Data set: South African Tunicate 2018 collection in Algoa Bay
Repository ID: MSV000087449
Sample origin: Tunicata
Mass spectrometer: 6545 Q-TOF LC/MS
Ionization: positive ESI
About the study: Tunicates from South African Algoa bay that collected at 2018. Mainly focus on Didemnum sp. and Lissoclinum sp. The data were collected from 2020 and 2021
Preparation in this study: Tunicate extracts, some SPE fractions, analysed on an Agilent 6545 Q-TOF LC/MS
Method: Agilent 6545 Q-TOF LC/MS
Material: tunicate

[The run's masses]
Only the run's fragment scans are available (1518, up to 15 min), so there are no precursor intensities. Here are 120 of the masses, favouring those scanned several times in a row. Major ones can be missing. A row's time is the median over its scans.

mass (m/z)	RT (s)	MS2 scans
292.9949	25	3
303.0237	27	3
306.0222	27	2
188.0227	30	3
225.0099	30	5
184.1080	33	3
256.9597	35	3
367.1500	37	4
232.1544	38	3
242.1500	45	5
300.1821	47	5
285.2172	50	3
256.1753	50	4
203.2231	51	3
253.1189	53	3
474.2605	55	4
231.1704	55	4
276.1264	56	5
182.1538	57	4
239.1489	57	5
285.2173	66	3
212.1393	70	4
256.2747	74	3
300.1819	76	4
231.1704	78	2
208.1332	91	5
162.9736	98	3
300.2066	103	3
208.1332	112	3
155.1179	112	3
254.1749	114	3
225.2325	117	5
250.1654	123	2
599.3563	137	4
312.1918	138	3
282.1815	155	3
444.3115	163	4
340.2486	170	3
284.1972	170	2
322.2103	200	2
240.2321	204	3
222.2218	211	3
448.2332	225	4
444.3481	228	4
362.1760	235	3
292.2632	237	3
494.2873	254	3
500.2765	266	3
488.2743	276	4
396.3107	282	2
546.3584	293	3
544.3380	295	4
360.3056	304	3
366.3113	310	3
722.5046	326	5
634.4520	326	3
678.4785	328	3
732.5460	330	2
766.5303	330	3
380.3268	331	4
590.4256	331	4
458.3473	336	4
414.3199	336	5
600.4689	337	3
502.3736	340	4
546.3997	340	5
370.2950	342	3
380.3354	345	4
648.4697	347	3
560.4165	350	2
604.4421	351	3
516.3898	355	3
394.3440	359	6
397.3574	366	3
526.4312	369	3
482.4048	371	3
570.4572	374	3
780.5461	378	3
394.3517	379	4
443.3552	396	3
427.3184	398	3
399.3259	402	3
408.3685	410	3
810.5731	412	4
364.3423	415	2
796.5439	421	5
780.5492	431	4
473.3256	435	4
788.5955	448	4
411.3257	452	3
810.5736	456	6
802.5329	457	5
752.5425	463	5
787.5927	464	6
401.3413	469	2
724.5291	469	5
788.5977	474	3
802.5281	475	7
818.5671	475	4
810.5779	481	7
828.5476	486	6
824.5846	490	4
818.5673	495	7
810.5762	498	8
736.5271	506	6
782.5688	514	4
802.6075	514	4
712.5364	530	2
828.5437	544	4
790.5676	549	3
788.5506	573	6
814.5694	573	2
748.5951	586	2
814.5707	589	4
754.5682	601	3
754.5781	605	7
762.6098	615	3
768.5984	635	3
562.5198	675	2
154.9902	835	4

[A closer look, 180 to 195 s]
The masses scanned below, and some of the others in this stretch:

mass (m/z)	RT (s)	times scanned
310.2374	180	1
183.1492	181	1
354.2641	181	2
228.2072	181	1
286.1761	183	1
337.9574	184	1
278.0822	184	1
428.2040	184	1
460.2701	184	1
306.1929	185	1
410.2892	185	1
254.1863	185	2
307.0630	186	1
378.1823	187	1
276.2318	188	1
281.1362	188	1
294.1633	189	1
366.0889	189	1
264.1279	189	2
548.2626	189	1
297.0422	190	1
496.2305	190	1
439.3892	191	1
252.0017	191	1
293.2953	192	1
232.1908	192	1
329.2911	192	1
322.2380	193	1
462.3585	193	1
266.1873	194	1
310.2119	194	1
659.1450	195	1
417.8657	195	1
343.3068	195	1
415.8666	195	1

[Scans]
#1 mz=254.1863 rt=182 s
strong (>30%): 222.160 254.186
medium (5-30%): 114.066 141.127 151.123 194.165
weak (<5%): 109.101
Ion C13H24N3O2+, likely [M+H]+ of C13H23N3O2; structure open.
Peaks:
  254.186: precursor
  222.160: C12H20N3O+ (CH4O lost)
  194.165: C11H20N3+ (C2H4O2 lost)
  151.123: C9H15N2+
  141.127: C9H17O+
  114.066: C4H8N3O+

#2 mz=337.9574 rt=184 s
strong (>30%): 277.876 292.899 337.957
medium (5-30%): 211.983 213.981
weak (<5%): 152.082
Likely inorganic or metal-containing ion.

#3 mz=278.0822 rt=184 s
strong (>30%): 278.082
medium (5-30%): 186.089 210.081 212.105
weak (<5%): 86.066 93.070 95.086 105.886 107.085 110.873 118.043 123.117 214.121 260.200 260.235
By mass alone: 95.086 C7H11+, 93.070 C7H9+.

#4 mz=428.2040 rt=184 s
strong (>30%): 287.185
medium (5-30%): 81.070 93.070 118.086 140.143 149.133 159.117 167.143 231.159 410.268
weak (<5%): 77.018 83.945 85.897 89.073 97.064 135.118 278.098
Neutral losses: C2H8NO4P to 287.185. Tentative formulas, best first: C17H35NO9P+, score 0.57. If C17H35NO9P+: assigned product ions: 287.185 C15H27O5+, 231.159 C12H23O4+, 167.143 C11H19O+, 159.117 C12H15+, 149.133 C11H17+, 140.143 C9H18N+, 135.118 C10H15+, 118.086 C5H12NO2+, 97.064 C6H9O+, 93.070 C7H9+, 81.070 C6H9+.

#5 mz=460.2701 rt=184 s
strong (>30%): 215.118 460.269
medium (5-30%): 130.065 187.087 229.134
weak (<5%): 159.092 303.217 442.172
Likely O=C(Cc1c[nH]c2ccccc12)NCCCCNCCCNC(=O)Cc1c[nH]c2ccccc12 (C27H33N5O2, [M+H]+). Likely class: Indoles and derivatives.
Peaks:
  460.269: precursor
  229.134: C14H17N2O+
  215.118: C13H15N2O+
  187.087: C11H11N2O+
  159.092: C10H11N2+
  130.065: C9H8N+ indolylmethyl (quinolinium)
Structure candidates for C27H33N5O2 [M+H]+, most likely first:
  O=C(Cc1c[nH]c2ccccc12)NCCCCNCCCNC(=O)Cc1c[nH]c2ccccc12: 80%
  none of these: 20%

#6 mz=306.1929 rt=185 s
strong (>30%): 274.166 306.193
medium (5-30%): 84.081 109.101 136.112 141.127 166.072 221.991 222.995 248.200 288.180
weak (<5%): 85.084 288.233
Neutral losses: CH4O to 274.166. By mass alone: 136.112 C9H14N+, 109.101 C8H13+, 84.081 C5H10N+.

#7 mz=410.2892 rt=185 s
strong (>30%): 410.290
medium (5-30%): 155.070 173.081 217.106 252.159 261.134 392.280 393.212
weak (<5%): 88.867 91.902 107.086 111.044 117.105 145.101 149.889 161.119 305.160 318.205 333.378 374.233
Tentative composition C23H40NO5+.
Peaks:
  410.290: precursor
  392.280: C23H38NO4+ (H2O lost)
  252.159: C14H22NO3+
  217.106: C10H17O5+
  173.081: C8H13O4+
  155.070: C8H11O3+
  145.101: C11H13+
  111.044: C6H7O2+
  107.086: C8H11+

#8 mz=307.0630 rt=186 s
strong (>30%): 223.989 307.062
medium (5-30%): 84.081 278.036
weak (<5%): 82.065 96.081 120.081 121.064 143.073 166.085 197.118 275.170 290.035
Tentative formulas, best first: C18H12ClN2O+, score 0.81. Top candidate: [M+H]+ of C18H11ClN2O. If C18H12ClN2O+: peaks explained: 290.035 C18H9ClNO+, 278.036 C17H9ClNO+.

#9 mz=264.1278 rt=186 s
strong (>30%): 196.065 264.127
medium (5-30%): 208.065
Ion C12H18N5S+, likely [M+H]+ of C12H17N5S; structure open.
Peaks:
  264.127: precursor
  208.065: C8H10N5S+ (C4H8 lost)
  196.065: C7H10N5S+ (C5H8 lost)
Structure candidates for C12H17N5S [M+H]+, most likely first:
  CSc1nc(NCC=C(C)C)c2ncn(C)c2n1: 50%
  CSc1nc(NCC=C(C)C)c2c(ncn2C)n1: 9%
  CSc1nc(NCC=C(C)C)c2n[nH]c(C)c2n1: 3%
  none of these: 38%

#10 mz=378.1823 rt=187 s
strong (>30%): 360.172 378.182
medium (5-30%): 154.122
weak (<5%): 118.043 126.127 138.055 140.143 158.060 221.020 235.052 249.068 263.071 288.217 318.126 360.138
Tentative composition C19H25FN3O4+.
Peaks:
  378.182: precursor
  360.172: C19H23FN3O3+ (H2O lost)
  263.071: C14H12FO4+
  249.068: C12H10FN2O3+
  158.060: C10H8NO+
  154.122: C9H16NO+
  138.055: C7H8NO2+

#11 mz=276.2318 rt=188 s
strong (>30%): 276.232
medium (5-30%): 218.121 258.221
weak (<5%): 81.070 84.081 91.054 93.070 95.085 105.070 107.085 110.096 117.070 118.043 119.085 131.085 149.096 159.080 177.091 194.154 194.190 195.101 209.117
Ion formula C18H30NO+; adduct and structure open.
Peaks:
  276.232: precursor
  258.221: C18H28N+ (H2O lost)
  194.190: C13H24N+ (C5H6O lost)
  194.154: C12H20NO+ (C6H10 lost)
  149.096: C10H13O+
  131.085: C10H11+
  119.085: C9H11+
  117.070: C9H9+
  110.096: C7H12N+
  107.085: C8H11+
  105.070: C8H9+
  95.085: C7H11+
  93.070: C7H9+
  91.054: C7H7+
  84.081: C5H10N+
  81.070: C6H9+

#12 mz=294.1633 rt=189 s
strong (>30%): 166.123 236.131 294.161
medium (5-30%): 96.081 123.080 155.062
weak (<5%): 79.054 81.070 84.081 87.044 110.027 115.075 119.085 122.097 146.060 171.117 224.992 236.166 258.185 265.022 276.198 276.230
By mass alone: 166.123 C10H16NO+, 96.081 C6H10N+, 84.081 C5H10N+.

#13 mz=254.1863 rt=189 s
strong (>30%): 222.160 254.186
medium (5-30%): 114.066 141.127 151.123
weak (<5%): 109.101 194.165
Ion C13H24N3O2+, likely [M+H]+ of C13H23N3O2; structure open.
Peaks:
  254.186: precursor
  222.160: C12H20N3O+ (CH4O lost)
  194.165: C11H20N3+ (C2H4O2 lost)
  151.123: C9H15N2+
  141.127: C9H17O+
  114.066: C4H8N3O+
  109.101: C8H13+

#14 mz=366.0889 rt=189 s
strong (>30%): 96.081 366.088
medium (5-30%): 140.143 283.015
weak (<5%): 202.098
By mass alone: 140.143 C9H18N+, 96.081 C6H10N+.

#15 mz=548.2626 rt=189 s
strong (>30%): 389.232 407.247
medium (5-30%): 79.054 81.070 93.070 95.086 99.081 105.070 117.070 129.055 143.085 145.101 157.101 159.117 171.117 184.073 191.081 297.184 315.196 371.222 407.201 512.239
By mass alone: 171.117 C13H15+, 159.117 C12H15+, 157.101 C12H13+, 145.101 C11H13+, 143.085 C11H11+, 129.055 C6H9O3+, 117.070 C9H9+, 105.070 C8H9+, 99.081 C6H11O+, 95.086 C7H11+, 93.070 C7H9+, 81.070 C6H9+, 79.054 C6H7+. Tentative formulas, best first: C24H42N3O9S+, score 0.12.

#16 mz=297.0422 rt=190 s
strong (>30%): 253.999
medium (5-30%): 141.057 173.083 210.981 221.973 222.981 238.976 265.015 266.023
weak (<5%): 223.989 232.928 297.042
Formula only (level 4): C16H9ClN2O2, [M+H]+.
Peaks:
  297.042: precursor
  266.023: C15H7ClN2O+•

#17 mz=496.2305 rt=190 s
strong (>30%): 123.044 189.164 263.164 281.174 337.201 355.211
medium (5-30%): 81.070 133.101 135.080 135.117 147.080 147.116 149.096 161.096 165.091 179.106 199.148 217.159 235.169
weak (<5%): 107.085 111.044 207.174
Neutral losses: C2H8NO4P to 355.211. By mass alone: 147.116 C11H15+, 135.117 C10H15+, 135.080 C9H11O+, 133.101 C10H13+, 123.044 C7H7O2+, 81.070 C6H9+. Tentative formulas, best first: C21H39NO10P+, score 0.40.

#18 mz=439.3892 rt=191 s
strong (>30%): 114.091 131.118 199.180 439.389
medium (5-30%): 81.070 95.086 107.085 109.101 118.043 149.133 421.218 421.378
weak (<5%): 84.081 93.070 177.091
Tentative composition C26H51N2O3+.
Peaks:
  439.389: precursor
  421.378: C26H49N2O2+ (H2O lost)
  199.180: C11H23N2O+
  177.091: C11H13O2+
  149.133: C11H17+
  131.118: C6H15N2O+
  114.091: C6H12NO+
  109.101: C8H13+
  107.085: C8H11+
  95.086: C7H11+
  93.070: C7H9+
  84.081: C5H10N+
  81.070: C6H9+

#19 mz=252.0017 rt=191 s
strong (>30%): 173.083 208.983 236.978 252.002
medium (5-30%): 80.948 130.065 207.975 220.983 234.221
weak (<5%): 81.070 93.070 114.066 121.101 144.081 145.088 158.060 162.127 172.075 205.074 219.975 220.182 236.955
Ion C11H11BrNO+, likely [M+H]+ of C11H10BrNO; structure open.
Peaks:
  252.002: precursor
  236.978: C10H8BrNO+•
  220.983: C10H8BrN+•
  208.983: C9H8BrN+•
  207.975: C9H7BrN+ (C2H4O lost)
  173.083: C11H11NO+•
  172.075: C11H10NO+ (HBr lost)
  158.060: C10H8NO+ (CH3Br lost)
  144.081: C10H10N+
  130.065: C9H8N+
  93.070: C7H9+
Structure candidates for C11H10BrNO [M+H]+, most likely first:
  6-bromo-4-methoxy-2-methylquinoline, COc1cc(C)nc2ccc(Br)cc12: 19%
  none of these: 81%

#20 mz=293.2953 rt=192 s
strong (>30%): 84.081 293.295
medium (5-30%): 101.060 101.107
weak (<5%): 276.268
Ion formula C19H37N2+; adduct and structure open.
Peaks:
  293.295: precursor
  101.107: C5H13N2+
  84.081: C5H10N+

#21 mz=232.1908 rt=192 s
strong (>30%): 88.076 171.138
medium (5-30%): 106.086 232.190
Ion C12H26NO3+, likely [M+H]+ of C12H25NO3; structure open. Likely class: Fatty Acyls.
Peaks:
  232.190: precursor
  171.138: C10H19O2+ (C2H7NO lost)
  106.086: C4H12NO2+
  88.076: C4H10NO+
Structure candidates for C12H25NO3 [M+H]+, most likely first:
  N,N-bis(2-hydroxyethyl)octanamide, CCCCCCCC(=O)N(CCO)CCO: 41%
  2-(2-hydroxyethylamino)ethyl octanoate, CCCCCCCC(=O)OCCNCCO: 20%
  none of these: 39%

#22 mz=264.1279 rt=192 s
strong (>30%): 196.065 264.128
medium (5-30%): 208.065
Ion C12H18N5S+, likely [M+H]+ of C12H17N5S; structure open.
Peaks:
  264.128: precursor
  208.065: C8H10N5S+ (C4H8 lost)
  196.065: C7H10N5S+ (C5H8 lost)
Structure candidates for C12H17N5S [M+H]+, most likely first:
  CSc1nc(NCC=C(C)C)c2ncn(C)c2n1: 50%
  CSc1nc(NCC=C(C)C)c2c(ncn2C)n1: 9%
  CSc1nc(NCC=C(C)C)c2n[nH]c(C)c2n1: 3%
  none of these: 38%

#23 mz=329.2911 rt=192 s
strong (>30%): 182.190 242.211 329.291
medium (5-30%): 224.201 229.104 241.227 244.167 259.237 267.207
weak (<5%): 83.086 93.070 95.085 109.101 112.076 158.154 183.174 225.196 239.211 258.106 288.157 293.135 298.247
By mass alone: 158.154 C9H20NO+, 112.076 C6H10NO+, 109.101 C8H13+, 95.085 C7H11+. Tentative formulas, best first: C17H37N4O2+, score 0.12.

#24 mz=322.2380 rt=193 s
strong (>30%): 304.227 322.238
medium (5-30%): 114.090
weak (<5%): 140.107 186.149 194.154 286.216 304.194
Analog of 14 alpha-hydroxytestosterone (CC12CCC(=O)C=C1CCC1C2CCC2(C)C(O)CCC12O); mass difference +17.0265, +H3N. 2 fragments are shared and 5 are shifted. Ion formula C19H32NO3+. The link is tentative.
Peaks:
  322.238: precursor
  304.227: C19H30NO2+ (H2O lost)
  286.216: C19H28NO+ (2 H2O lost)
  194.154: C12H20NO+
  140.107: C8H14NO+

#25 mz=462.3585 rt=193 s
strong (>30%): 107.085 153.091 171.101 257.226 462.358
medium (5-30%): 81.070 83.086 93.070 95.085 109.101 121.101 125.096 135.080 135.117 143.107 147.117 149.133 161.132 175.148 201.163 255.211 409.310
Ion formula C28H48NO4+; adduct and structure open.
Peaks:
  462.358: precursor
  409.310: C28H41O2+ (2 H2O + NH3 lost)
  257.226: C19H29+
  255.211: C19H27+
  201.163: C15H21+
  175.148: C13H19+
  171.101: C9H15O3+
  161.132: C12H17+
  153.091: C9H13O2+
  149.133: C11H17+
  147.117: C11H15+
  143.107: C8H15O2+
  135.117: C10H15+
  135.080: C9H11O+
  125.096: C8H13O+
  121.101: C9H13+
  109.101: C8H13+
  107.085: C8H11+
  95.085: C7H11+
  93.070: C7H9+
  83.086: C6H11+
  81.070: C6H9+

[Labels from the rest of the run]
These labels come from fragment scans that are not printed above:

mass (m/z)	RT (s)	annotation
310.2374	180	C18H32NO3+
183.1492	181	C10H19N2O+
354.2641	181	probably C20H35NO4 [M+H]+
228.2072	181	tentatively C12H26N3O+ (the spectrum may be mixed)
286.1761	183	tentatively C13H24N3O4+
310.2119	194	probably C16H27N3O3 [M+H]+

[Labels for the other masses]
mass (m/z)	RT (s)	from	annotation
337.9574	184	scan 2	probably an inorganic or metal-containing ion
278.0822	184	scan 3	unknown
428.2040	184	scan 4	unknown
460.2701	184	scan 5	likely O=C(Cc1c[nH]c2ccccc12)NCCCCNCCCNC(=O)Cc1c[nH]c2ccccc12, C27H33N5O2 [M+H]+
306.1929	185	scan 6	unknown
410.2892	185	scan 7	tentatively C23H40NO5+
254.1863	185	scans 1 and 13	probably C13H23N3O2 [M+H]+
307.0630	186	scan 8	unknown
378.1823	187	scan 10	tentatively C19H25FN3O4+
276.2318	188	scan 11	C18H30NO+
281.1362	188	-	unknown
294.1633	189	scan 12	unknown
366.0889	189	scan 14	unknown
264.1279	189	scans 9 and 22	probably C12H17N5S [M+H]+
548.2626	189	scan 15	unknown
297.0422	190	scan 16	probably C16H9ClN2O2 [M+H]+
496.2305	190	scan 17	unknown
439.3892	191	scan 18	tentatively C26H51N2O3+
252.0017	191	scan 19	probably C11H10BrNO [M+H]+
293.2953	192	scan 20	C19H37N2+
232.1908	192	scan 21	probably C12H25NO3 [M+H]+
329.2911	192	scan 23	unknown
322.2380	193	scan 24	C19H32NO3+
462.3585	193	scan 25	C28H48NO4+
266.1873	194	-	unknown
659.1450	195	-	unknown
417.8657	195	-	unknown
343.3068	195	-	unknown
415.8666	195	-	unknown